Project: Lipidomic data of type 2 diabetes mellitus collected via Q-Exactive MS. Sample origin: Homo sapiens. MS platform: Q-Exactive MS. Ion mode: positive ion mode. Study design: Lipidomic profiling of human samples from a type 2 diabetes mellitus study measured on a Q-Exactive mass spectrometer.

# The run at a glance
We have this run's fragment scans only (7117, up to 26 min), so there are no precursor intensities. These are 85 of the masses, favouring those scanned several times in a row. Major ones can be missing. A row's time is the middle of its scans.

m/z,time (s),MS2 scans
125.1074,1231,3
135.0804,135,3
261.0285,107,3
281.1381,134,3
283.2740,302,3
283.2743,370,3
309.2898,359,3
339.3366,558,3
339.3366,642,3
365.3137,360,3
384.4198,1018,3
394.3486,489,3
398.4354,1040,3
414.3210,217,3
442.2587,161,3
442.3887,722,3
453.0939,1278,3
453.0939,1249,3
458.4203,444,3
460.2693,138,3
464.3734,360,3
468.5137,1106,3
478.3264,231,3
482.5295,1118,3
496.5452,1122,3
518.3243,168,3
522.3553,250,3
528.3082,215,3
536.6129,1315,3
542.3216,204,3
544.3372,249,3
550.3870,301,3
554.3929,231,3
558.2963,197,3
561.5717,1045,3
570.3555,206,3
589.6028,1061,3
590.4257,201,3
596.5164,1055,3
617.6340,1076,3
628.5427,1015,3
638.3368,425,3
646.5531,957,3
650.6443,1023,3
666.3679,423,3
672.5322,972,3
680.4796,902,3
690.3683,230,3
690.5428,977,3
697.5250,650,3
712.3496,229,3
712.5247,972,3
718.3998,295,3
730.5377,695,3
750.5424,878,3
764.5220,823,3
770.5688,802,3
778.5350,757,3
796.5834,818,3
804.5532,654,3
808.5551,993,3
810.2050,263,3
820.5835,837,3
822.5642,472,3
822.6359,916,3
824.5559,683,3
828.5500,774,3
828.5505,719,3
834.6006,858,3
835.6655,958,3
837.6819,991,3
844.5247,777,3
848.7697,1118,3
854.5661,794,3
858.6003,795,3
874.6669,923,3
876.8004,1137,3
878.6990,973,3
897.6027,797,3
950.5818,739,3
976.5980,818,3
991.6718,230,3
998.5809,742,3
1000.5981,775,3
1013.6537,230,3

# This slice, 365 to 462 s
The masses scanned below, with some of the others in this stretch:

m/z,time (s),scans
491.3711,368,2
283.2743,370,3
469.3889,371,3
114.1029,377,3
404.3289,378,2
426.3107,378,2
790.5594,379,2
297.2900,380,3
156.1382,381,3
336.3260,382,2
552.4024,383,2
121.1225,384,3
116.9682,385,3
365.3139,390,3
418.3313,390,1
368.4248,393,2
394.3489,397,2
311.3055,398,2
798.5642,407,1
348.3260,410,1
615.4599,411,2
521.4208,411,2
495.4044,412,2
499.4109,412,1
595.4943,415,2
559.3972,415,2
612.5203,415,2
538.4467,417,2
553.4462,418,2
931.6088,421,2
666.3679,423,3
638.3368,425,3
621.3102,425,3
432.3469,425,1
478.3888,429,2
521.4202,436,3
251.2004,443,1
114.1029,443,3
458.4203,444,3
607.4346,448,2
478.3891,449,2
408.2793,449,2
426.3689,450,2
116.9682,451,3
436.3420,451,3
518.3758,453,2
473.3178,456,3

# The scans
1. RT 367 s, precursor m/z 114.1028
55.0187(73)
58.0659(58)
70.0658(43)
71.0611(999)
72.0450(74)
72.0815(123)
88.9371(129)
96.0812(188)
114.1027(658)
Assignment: Likely formula C5H11N3 ([M+H]+, ion C5H12N3+). Estimated probability 0.73.
Peak assignments:
  114.1027 = precursor
  72.0815 = C4H10N+ (loss of CH2N2)
  71.0611 = C3H7N2+ (loss of C2H5N)
  70.0658 = C4H8N+ (loss of CH4N2)
  58.0659 = C3H8N+ (loss of C2H4N2)

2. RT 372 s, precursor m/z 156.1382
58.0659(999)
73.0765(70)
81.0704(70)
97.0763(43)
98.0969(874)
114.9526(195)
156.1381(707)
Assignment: [M+H]+ of C9H17NO; best candidate, uncertain: Triacetonamine, CC1(C)CC(=O)CC(C)(C)N1. Estimated probability 0.66.
Peak assignments:
  156.1381 = precursor
  98.0969 = C6H12N+ (loss of C3H6O)
  81.0704 = C6H9+ (loss of C3H9NO)
  58.0659 = C3H8N+ (loss of C6H10O)
Possible structures for C9H17NO [M+H]+ (probability):
  Triacetonamine, CC1(C)CC(=O)CC(C)(C)N1, p=0.66
  other, p=0.34

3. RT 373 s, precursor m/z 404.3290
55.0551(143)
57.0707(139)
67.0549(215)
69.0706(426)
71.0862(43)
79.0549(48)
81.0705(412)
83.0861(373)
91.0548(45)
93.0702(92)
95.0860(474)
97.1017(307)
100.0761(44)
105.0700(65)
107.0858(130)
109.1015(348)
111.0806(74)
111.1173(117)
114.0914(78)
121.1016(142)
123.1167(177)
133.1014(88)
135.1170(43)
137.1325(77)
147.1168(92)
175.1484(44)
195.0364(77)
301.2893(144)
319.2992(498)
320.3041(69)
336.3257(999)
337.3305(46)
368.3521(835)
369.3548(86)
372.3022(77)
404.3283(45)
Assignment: Best ion formula, uncertain: C23H47ClNO2+. Estimated probability 0.52.
Peak assignments:
  404.3283 = precursor
  368.3521 = C23H46NO2+ (loss of HCl)
  175.1484 = C13H19+
  147.1168 = C11H15+
  137.1325 = C10H17+
  135.1170 = C10H15+
  133.1014 = C10H13+
  123.1167 = C9H15+
  121.1016 = C9H13+
  114.0914 = C6H12NO+
  111.1173 = C8H15+
  111.0806 = C7H11O+
  109.1015 = C8H13+
  107.0858 = C8H11+
  105.0700 = C8H9+
  100.0761 = C5H10NO+
  97.1017 = C7H13+
  95.0860 = C7H11+
  93.0702 = C7H9+
  91.0548 = C7H7+
  83.0861 = C6H11+
  81.0705 = C6H9+
  79.0549 = C6H7+
  71.0862 = C5H11+
  69.0706 = C5H9+
  67.0549 = C5H7+
  57.0707 = C4H9+
  55.0551 = C4H7+

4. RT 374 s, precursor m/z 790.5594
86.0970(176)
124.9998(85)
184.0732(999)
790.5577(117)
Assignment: A weak lead: PC 34:2;O2, C42H80NO10P, [M+H]+. Estimated probability 0.63.
Peak assignments:
  790.5577 = precursor
  184.0732 = C5H15NO4P+
  124.9998 = C2H6O4P+
  86.0970 = C5H12N+

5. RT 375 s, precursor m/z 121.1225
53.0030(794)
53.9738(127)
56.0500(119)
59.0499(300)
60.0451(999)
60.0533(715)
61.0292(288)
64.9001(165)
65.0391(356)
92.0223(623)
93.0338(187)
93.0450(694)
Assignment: Unknown.

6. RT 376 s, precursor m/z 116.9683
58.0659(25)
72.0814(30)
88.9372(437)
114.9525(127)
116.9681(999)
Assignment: Reads as inorganic or metal-containing ion. Estimated probability 0.80.

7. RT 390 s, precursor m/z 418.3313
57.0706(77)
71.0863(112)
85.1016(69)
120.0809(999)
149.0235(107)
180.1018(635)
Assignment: Likely formula C26H43NO3 ([M+H]+, ion C26H44NO3+). Estimated probability 0.99.
Peak assignments:
  180.1018 = C10H14NO2+
  149.0235 = C8H5O3+
  120.0809 = C8H10N+
  85.1016 = C6H13+
  71.0863 = C5H11+
  57.0706 = C4H9+
Possible structures for C26H43NO3 [M+H]+ (probability):
  methyl (2S)-2-(hexadecanoylamino)-3-phenylpropanoate, CCCCCCCCCCCCCCCC(=O)NC(Cc1ccccc1)C(=O)OC (in silico), p=0.24
  other, p=0.76

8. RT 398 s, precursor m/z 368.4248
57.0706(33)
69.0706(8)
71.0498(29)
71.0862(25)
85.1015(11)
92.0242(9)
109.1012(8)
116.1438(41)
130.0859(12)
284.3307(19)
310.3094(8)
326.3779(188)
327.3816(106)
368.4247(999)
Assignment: The ion is C25H54N+. Estimated probability 1.00.
Peak assignments:
  368.4247 = precursor
  326.3779 = C22H48N+ (loss of C3H6)
  116.1438 = C7H18N+
  85.1015 = C6H13+
  71.0862 = C5H11+
  69.0706 = C5H9+
  57.0706 = C4H9+

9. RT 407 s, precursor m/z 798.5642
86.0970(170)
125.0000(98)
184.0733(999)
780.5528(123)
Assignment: Lipid PC 36:4;O (C44H80NO9P, [M+H]+); chains and positions are not fixed. Estimated probability 0.93.
Peak assignments:
  184.0733 = C5H15NO4P+
  125.0000 = C2H6O4P+
  86.0970 = C5H12N+

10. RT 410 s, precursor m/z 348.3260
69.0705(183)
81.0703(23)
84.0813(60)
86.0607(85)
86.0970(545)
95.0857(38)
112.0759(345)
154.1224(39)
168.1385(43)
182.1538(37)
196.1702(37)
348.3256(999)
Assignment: The ion is C23H42NO+. Estimated probability 1.00. Likely class: Piperidines.
Peak assignments:
  348.3256 = precursor
  196.1702 = C12H22NO+
  182.1538 = C11H20NO+
  168.1385 = C10H18NO+
  154.1224 = C9H16NO+
  112.0759 = C6H10NO+
  95.0857 = C7H11+
  86.0970 = C5H12N+
  86.0607 = C4H8NO+
  84.0813 = C5H10N+
  81.0703 = C6H9+
  69.0705 = C5H9+

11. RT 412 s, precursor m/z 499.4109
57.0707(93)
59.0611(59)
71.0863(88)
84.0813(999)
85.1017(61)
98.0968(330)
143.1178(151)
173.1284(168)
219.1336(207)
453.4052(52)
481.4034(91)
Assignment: Ranked ion formulas (unconfirmed): C28H55N2O5+ 0.68. If right, neutral C28H54N2O5, [M+H]+. If C28H55N2O5+: assigned ions: 453.4052 C27H53N2O3+, 219.1336 C9H19N2O4+, 173.1284 C8H17N2O2+, 143.1178 C7H15N2O+, 98.0968 C6H12N+, 85.1017 C6H13+, 84.0813 C5H10N+, 71.0863 C5H11+, 59.0611 C2H7N2+, 57.0707 C4H9+.

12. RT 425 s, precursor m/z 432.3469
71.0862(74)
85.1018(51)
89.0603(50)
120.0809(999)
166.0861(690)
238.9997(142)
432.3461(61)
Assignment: C27H45NO3, [M+H]+, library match (level 2). SMILES CCCCCCCCCCCCCCCCCC(=O)NC(Cc1ccccc1)C(=O)O Chain, branch and double-bond positions are not determined.
Peak assignments:
  432.3461 = precursor
  166.0861 = C9H12NO2+
  120.0809 = C8H10N+
  85.1018 = C6H13+
  71.0862 = C5H11+

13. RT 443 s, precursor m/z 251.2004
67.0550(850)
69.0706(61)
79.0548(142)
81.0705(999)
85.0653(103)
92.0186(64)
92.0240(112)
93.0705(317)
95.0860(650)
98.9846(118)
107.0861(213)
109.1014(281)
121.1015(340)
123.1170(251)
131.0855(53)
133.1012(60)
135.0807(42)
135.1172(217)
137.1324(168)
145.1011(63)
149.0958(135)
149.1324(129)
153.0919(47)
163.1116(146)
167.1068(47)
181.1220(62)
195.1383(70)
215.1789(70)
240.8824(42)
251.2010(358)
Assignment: The ion is C16H27O2+. Estimated probability 1.00.
Peak assignments:
  251.2010 = precursor
  195.1383 = C12H19O2+ (loss of C4H8)
  181.1220 = C11H17O2+ (loss of C5H10)
  167.1068 = C10H15O2+ (loss of C6H12)
  163.1116 = C11H15O+ (loss of C5H12O)
  153.0919 = C9H13O2+ (loss of C7H14)
  149.1324 = C11H17+
  149.0958 = C10H13O+
  137.1324 = C10H17+
  135.1172 = C10H15+
  135.0807 = C9H11O+
  133.1012 = C10H13+
  131.0855 = C10H11+
  123.1170 = C9H15+
  121.1015 = C9H13+
  109.1014 = C8H13+
  107.0861 = C8H11+
  95.0860 = C7H11+
  93.0705 = C7H9+
  85.0653 = C5H9O+
  81.0705 = C6H9+
  79.0548 = C6H7+
  69.0706 = C5H9+
  67.0550 = C5H7+

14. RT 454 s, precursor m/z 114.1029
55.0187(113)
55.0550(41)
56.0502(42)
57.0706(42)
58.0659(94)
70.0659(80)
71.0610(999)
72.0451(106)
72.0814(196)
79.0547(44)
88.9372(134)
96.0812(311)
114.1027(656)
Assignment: Likely formula C5H11N3 ([M+H]+, ion C5H12N3+). Estimated probability 0.73.
Peak assignments:
  114.1027 = precursor
  72.0814 = C4H10N+ (loss of CH2N2)
  71.0610 = C3H7N2+ (loss of C2H5N)
  70.0659 = C4H8N+ (loss of CH4N2)
  58.0659 = C3H8N+ (loss of C2H4N2)
  57.0706 = C4H9+ (loss of CH3N3)
  56.0502 = C3H6N+ (loss of C2H6N2)
  55.0550 = C4H7+ (loss of CH5N3)

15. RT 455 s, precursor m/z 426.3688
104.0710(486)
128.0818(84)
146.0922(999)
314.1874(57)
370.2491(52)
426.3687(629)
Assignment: By mass alone: 146.0922 C5H12N3O2+, 128.0818 C5H10N3O+, 104.0710 C4H10NO2+.

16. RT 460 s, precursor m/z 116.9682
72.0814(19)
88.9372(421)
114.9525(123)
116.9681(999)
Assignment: Reads as inorganic or metal-containing ion. Estimated probability 0.80.

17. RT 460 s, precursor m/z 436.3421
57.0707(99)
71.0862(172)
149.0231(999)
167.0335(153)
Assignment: Likely formula C26H42O4 ([M+NH4]+, ion C26H46NO4+). Estimated probability 0.92. Likely class: Benzene and substituted derivatives.
Peak assignments:
  167.0335 = C8H7O4+
  149.0231 = C8H5O3+
  71.0862 = C5H11+
  57.0707 = C4H9+
Possible structures for C26H42O4 [M+NH4]+ (probability):
  Dinonyl phthalate, CCCCCCCCCOC(=O)c1ccccc1C(=O)OCCCCCCCCC, p=0.11
  Octyl decyl phthalate, CCCCCCCCCCOC(=O)c1ccccc1C(=O)OCCCCCCCC, p=0.05
  1-O-heptyl 2-O-undecyl benzene-1,2-dicarboxylate, CCCCCCCCCCCOC(=O)c1ccccc1C(=O)OCCCCCCC, p=0.04
  bis(2-ethylheptyl) benzene-1,2-dicarboxylate, CCCCCC(CC)COC(=O)c1ccccc1C(=O)OCC(CC)CCCCC, p=0.03
  other, p=0.77

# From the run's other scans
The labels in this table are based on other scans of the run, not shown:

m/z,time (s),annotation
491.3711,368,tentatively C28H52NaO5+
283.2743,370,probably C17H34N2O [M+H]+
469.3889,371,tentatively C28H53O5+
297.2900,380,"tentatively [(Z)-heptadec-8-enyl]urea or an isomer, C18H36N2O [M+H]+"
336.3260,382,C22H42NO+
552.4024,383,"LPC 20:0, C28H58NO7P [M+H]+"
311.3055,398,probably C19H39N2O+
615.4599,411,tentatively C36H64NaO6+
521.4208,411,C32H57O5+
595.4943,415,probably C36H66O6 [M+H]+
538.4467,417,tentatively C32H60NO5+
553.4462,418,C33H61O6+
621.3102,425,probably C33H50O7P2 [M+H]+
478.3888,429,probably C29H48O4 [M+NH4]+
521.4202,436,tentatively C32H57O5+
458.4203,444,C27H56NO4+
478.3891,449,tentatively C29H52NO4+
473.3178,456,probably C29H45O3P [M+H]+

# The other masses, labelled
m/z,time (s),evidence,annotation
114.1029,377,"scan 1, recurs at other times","probably C5H11N3 [M+H]+ (perhaps background, or a peak's tail)"
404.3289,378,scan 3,tentatively C23H47ClNO2+
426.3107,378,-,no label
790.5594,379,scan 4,"tentatively PC 34:2;O2, C42H80NO10P [M+H]+"
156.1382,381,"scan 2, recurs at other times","tentatively Triacetonamine, C9H17NO [M+H]+, usually a lab contaminant (perhaps background, or a peak's tail)"
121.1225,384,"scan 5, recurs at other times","no label (perhaps background, or a peak's tail)"
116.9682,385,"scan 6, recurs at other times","probably an inorganic or metal-containing ion (perhaps background, or a peak's tail)"
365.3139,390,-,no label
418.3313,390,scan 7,probably C26H43NO3 [M+H]+
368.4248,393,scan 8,C25H54N+
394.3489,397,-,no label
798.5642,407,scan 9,"PC 36:4;O, C44H80NO9P [M+H]+"
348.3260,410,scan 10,C23H42NO+
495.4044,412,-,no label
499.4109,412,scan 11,no label
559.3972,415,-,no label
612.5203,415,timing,probably [M+NH4]+ of the molecule that gives 595.4943 (C36H66O6)
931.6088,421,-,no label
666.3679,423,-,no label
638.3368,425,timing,probably [M+NH4]+ of the molecule that gives 621.3102 (C33H50O7P2)
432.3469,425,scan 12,"putatively CCCCCCCCCCCCCCCCCC(=O)NC(Cc1ccccc1)C(=O)O or an isomer, C27H45NO3 [M+H]+"
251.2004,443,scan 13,C16H27O2+
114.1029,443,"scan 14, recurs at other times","probably C5H11N3 [M+H]+ (perhaps background, or a peak's tail)"
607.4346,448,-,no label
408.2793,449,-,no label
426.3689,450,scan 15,no label
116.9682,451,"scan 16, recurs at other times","probably an inorganic or metal-containing ion (perhaps background, or a peak's tail)"
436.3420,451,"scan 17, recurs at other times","probably C26H42O4 [M+NH4]+ (perhaps background, or a peak's tail)"
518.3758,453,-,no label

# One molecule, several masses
- At 415 s, 2 masses probably come from one molecule, C36H66O6: 595.4943 [M+H]+ and 612.5203 [M+NH4]+.
- At 425 s, 2 masses probably come from one molecule, C33H50O7P2: 621.3102 [M+H]+ and 638.3368 [M+NH4]+.